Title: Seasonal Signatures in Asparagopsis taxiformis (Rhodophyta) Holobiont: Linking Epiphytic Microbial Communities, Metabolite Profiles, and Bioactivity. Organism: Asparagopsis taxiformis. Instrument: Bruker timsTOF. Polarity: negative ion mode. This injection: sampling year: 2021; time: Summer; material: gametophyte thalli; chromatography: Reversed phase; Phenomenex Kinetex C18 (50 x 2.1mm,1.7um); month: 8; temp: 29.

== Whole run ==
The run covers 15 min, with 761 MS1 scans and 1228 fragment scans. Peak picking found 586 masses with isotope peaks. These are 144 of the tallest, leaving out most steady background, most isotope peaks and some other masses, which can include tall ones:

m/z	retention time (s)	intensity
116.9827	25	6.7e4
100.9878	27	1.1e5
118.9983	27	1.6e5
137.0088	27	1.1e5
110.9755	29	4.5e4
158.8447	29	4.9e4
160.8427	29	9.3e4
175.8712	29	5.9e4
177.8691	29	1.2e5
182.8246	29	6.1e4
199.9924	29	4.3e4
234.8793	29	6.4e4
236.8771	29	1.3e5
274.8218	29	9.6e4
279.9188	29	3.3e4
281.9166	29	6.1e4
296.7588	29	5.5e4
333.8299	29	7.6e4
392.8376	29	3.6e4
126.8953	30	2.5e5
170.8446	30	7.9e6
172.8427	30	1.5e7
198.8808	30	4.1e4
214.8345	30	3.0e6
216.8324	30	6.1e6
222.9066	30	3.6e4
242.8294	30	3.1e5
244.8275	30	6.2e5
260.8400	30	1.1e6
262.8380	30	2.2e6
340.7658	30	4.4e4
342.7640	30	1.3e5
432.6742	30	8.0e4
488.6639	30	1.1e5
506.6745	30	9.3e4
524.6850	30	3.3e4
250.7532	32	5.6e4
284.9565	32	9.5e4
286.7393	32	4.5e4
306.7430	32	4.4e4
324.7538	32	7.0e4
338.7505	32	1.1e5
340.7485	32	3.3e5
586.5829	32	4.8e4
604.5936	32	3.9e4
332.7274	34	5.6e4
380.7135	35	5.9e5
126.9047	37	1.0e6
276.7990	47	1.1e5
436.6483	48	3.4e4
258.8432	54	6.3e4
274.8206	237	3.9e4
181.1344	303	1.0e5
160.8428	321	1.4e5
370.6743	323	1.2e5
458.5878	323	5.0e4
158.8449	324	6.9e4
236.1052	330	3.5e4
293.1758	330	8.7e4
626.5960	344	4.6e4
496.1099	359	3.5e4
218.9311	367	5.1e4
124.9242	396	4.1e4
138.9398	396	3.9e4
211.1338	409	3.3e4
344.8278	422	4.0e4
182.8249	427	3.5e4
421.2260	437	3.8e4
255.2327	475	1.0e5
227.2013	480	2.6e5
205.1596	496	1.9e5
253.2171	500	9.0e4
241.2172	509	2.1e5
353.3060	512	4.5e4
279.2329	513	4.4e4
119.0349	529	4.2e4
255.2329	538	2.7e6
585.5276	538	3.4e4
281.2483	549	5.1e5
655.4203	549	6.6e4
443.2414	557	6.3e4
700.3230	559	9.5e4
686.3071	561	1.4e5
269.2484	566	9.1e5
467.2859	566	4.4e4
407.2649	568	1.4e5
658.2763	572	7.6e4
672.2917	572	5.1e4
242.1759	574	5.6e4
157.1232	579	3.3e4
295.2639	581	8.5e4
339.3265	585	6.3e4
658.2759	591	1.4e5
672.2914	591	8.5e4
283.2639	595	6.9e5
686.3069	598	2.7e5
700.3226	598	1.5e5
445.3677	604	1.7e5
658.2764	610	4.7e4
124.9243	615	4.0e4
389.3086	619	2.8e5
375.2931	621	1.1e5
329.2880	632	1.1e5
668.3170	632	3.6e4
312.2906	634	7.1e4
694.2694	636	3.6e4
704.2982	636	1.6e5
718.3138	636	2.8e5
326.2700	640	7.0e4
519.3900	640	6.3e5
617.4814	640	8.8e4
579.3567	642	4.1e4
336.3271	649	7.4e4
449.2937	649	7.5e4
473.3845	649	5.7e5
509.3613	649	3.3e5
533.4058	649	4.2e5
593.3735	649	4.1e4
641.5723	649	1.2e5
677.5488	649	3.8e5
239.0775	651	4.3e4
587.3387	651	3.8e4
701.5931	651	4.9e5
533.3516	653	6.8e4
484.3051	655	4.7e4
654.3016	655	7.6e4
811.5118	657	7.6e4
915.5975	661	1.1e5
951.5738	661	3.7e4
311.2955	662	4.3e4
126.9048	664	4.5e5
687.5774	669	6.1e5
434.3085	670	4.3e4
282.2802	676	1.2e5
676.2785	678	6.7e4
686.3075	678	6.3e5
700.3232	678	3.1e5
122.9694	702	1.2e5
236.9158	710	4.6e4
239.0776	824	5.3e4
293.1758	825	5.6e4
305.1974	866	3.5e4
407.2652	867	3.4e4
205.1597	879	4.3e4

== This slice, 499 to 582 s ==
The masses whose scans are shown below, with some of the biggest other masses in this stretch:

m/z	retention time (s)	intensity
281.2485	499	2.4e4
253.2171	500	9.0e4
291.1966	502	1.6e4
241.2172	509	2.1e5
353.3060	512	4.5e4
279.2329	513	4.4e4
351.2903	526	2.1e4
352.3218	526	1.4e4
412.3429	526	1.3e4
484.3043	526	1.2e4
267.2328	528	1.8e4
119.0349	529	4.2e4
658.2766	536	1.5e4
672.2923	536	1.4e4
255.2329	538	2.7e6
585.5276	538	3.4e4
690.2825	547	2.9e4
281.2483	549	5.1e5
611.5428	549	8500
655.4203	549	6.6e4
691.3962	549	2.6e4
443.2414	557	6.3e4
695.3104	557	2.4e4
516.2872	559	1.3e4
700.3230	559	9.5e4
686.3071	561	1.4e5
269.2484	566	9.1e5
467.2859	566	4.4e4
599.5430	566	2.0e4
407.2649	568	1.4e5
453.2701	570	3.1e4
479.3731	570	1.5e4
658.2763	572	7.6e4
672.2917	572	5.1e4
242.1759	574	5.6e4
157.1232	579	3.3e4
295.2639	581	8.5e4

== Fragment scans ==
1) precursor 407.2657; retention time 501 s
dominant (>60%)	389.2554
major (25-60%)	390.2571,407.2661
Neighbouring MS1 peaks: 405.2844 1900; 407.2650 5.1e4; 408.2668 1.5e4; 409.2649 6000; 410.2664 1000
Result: Best ion formula, uncertain: C20H39O8-. This scan alone may not settle the call.
Assigned peaks:
389.2554 = C20H37O7-
407.2661 = C20H39O8- (precursor)

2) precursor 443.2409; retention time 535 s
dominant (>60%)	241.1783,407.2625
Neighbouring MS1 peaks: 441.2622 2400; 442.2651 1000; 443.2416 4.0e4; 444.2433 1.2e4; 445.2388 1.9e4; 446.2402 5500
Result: Best ion formula, uncertain: C24H40ClO3S-. Another ion of the same compound would help confirm this. Some main peaks are unassigned, so the spectrum may be mixed.

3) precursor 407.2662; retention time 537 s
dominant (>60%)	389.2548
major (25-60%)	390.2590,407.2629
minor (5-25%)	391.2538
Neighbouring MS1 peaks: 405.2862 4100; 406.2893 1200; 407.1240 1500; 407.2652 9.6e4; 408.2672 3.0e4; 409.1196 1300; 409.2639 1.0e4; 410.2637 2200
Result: Best ion formula, uncertain: C20H39O8-. This scan alone may not settle the call.
Assigned peaks:
389.2548 = C20H37O7-
407.2629 = C20H39O8- (precursor)

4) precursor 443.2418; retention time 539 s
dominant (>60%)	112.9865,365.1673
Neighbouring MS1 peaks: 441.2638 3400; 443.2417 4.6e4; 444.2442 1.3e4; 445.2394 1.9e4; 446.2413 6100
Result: Best ion formula, uncertain: C20H40ClO8-. Another ion of the same compound would help confirm this. Some main peaks are unassigned, so the spectrum may be mixed.

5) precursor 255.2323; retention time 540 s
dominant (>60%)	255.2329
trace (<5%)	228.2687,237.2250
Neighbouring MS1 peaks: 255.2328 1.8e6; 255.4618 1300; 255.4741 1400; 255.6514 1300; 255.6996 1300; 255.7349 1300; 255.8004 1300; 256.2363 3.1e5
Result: Composition C16H31O2-; not identified further. This scan alone may not settle the call.

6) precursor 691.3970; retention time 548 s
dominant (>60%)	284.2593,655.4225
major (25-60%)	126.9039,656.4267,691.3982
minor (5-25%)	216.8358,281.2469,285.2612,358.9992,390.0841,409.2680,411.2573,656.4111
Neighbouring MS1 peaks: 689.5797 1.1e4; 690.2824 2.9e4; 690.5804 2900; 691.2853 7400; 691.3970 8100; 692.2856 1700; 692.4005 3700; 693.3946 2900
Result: Best ion formula, uncertain: C39H60ClO8-. Another ion of the same compound would help confirm this.

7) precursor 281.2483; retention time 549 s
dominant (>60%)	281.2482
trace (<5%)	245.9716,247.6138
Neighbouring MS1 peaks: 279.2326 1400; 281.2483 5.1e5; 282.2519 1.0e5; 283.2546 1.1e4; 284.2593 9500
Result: Composition C18H33O2-; not identified further. This scan alone may not settle the call.

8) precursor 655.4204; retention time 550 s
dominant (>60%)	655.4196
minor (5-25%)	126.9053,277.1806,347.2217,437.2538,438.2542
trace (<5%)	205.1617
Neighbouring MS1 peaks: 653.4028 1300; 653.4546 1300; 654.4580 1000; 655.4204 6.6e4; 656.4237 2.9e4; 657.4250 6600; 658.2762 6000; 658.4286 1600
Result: C39H59O8-; most likely C39H60O8 as [M-H]-. No structure assigned. Likely class: Benzene and substituted derivatives.
Chance of each structure for C39H60O8 [M-H]-:
0.46 CC(C)(C)c1cc(CCC(=O)OCC(CO)(CO)COC(=O)CCc2cc(C(C)(C)C)c(O)c(C(C)(C)C)c2)cc(C(C)(C)C)c1O
0.05 CC(COCOC(=O)CCc1cc(C(C)(C)C)c(O)c(C(C)(C)C)c1)OCOC(=O)CCc1cc(C(C)(C)C)c(O)c(C(C)(C)C)c1
0.05 CC(C)(C)c1cc(CCC(=O)OCC(C)(COC(=O)CCc2cc(C(C)(C)C)c(O)c(C(C)(C)C)c2)C(O)O)cc(C(C)(C)C)c1O
0.04 CC(C)(C)c1cc(CCC(=O)OCOCCCOCOC(=O)CCc2cc(C(C)(C)C)c(O)c(C(C)(C)C)c2)cc(C(C)(C)C)c1O
0.40 none of these
Assigned peaks:
277.1806 = C17H25O3-
347.2217 = C21H31O4-
437.2538 = C24H37O7-
655.4196 = C39H59O8- (precursor)

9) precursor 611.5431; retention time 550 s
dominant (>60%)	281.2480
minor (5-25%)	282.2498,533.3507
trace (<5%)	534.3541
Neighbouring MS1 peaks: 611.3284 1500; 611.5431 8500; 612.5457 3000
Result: Formula candidates: C41H71O3- 0.47. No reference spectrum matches.

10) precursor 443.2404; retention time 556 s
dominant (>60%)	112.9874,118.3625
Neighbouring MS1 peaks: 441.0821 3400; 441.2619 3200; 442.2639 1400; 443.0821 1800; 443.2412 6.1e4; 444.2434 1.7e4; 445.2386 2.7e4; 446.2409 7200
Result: Best ion formula, uncertain: C24H40ClO3S-. Another ion of the same compound would help confirm this. Some main peaks are unassigned, so the spectrum may be mixed.

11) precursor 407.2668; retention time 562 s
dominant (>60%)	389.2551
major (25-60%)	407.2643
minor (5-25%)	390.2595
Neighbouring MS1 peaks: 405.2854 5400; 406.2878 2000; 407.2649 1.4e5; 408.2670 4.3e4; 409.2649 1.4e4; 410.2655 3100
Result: Best ion formula, uncertain: C20H39O8-. This scan alone may not settle the call.
Assigned peaks:
389.2551 = C20H37O7-
407.2643 = C20H39O8- (precursor)

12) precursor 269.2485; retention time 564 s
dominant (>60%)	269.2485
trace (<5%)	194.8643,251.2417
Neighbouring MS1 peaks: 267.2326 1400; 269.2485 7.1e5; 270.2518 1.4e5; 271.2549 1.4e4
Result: Composition C17H33O2-; not identified further. This scan alone may not settle the call.

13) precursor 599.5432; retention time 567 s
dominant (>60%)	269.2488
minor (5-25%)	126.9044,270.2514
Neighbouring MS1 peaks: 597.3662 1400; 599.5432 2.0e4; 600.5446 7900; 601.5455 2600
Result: Formula candidates: C40H71O3- 0.25. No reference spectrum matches.

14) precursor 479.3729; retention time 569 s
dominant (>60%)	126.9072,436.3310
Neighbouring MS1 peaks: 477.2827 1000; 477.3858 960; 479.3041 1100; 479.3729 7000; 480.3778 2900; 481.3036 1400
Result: Best ion formula, uncertain: C29H51O5-. Another ion of the same compound would help confirm this. Some main peaks are unassigned, so the spectrum may be mixed.

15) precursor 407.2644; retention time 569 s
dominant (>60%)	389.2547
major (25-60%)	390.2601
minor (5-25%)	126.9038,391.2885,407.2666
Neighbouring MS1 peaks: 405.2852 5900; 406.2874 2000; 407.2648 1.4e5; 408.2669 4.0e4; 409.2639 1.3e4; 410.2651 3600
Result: Best ion formula, uncertain: C24H39O3S-. This scan alone may not settle the call.

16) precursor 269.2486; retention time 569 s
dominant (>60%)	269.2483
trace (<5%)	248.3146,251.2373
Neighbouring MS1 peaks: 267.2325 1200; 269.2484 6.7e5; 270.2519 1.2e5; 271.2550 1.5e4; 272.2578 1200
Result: Composition C17H33O2-; not identified further. This scan alone may not settle the call.
Chance of each structure for C17H34O2 [M-H]-:
0.26 Isopropyl myristate, CCCCCCCCCCCCCC(=O)OC(C)C
0.74 none of these
Assigned peaks:
251.2373 = C17H31O-
269.2483 = C17H33O2- (precursor)

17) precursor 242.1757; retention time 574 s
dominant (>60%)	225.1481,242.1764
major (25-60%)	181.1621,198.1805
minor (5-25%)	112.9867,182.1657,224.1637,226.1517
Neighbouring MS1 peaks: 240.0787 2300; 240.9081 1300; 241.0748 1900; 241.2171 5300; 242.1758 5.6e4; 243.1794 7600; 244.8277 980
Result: Composition C13H24NO3-; not identified further. This scan alone may not settle the call.

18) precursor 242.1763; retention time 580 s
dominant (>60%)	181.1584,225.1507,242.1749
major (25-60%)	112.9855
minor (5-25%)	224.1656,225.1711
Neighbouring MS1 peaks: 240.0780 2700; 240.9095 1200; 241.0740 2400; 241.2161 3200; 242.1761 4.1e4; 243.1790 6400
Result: Composition C13H24NO3-; not identified further. This scan alone may not settle the call.

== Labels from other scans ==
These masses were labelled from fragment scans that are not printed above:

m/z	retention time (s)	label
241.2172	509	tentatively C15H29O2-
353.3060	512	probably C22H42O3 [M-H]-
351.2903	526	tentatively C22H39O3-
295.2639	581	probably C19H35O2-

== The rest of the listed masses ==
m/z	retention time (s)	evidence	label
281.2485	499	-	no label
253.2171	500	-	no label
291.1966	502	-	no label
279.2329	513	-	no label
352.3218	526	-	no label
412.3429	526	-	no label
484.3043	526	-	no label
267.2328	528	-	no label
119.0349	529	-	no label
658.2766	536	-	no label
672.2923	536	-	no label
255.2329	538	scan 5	probably C16H31O2-
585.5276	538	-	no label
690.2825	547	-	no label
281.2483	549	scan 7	probably C18H33O2-
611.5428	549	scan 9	no label
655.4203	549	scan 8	probably C39H60O8 [M-H]-
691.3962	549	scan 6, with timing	probably [M+Cl]- of the molecule that gives 655.4203 (C39H60O8)
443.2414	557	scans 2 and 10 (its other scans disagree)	tentatively C24H40ClO3S- (the spectrum may be mixed)
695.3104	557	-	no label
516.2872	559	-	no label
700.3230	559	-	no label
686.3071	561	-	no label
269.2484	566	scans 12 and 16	probably C17H33O2-
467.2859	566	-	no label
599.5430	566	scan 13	no label
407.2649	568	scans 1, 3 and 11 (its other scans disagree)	tentatively C20H39O8-
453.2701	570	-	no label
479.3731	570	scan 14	tentatively C29H51O5- (the spectrum may be mixed)
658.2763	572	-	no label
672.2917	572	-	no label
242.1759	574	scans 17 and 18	probably C13H24NO3-
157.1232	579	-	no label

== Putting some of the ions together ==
- At 549 s, 2 masses probably come from one molecule, C39H60O8: 655.4203 [M-H]- and 691.3962 [M+Cl]-.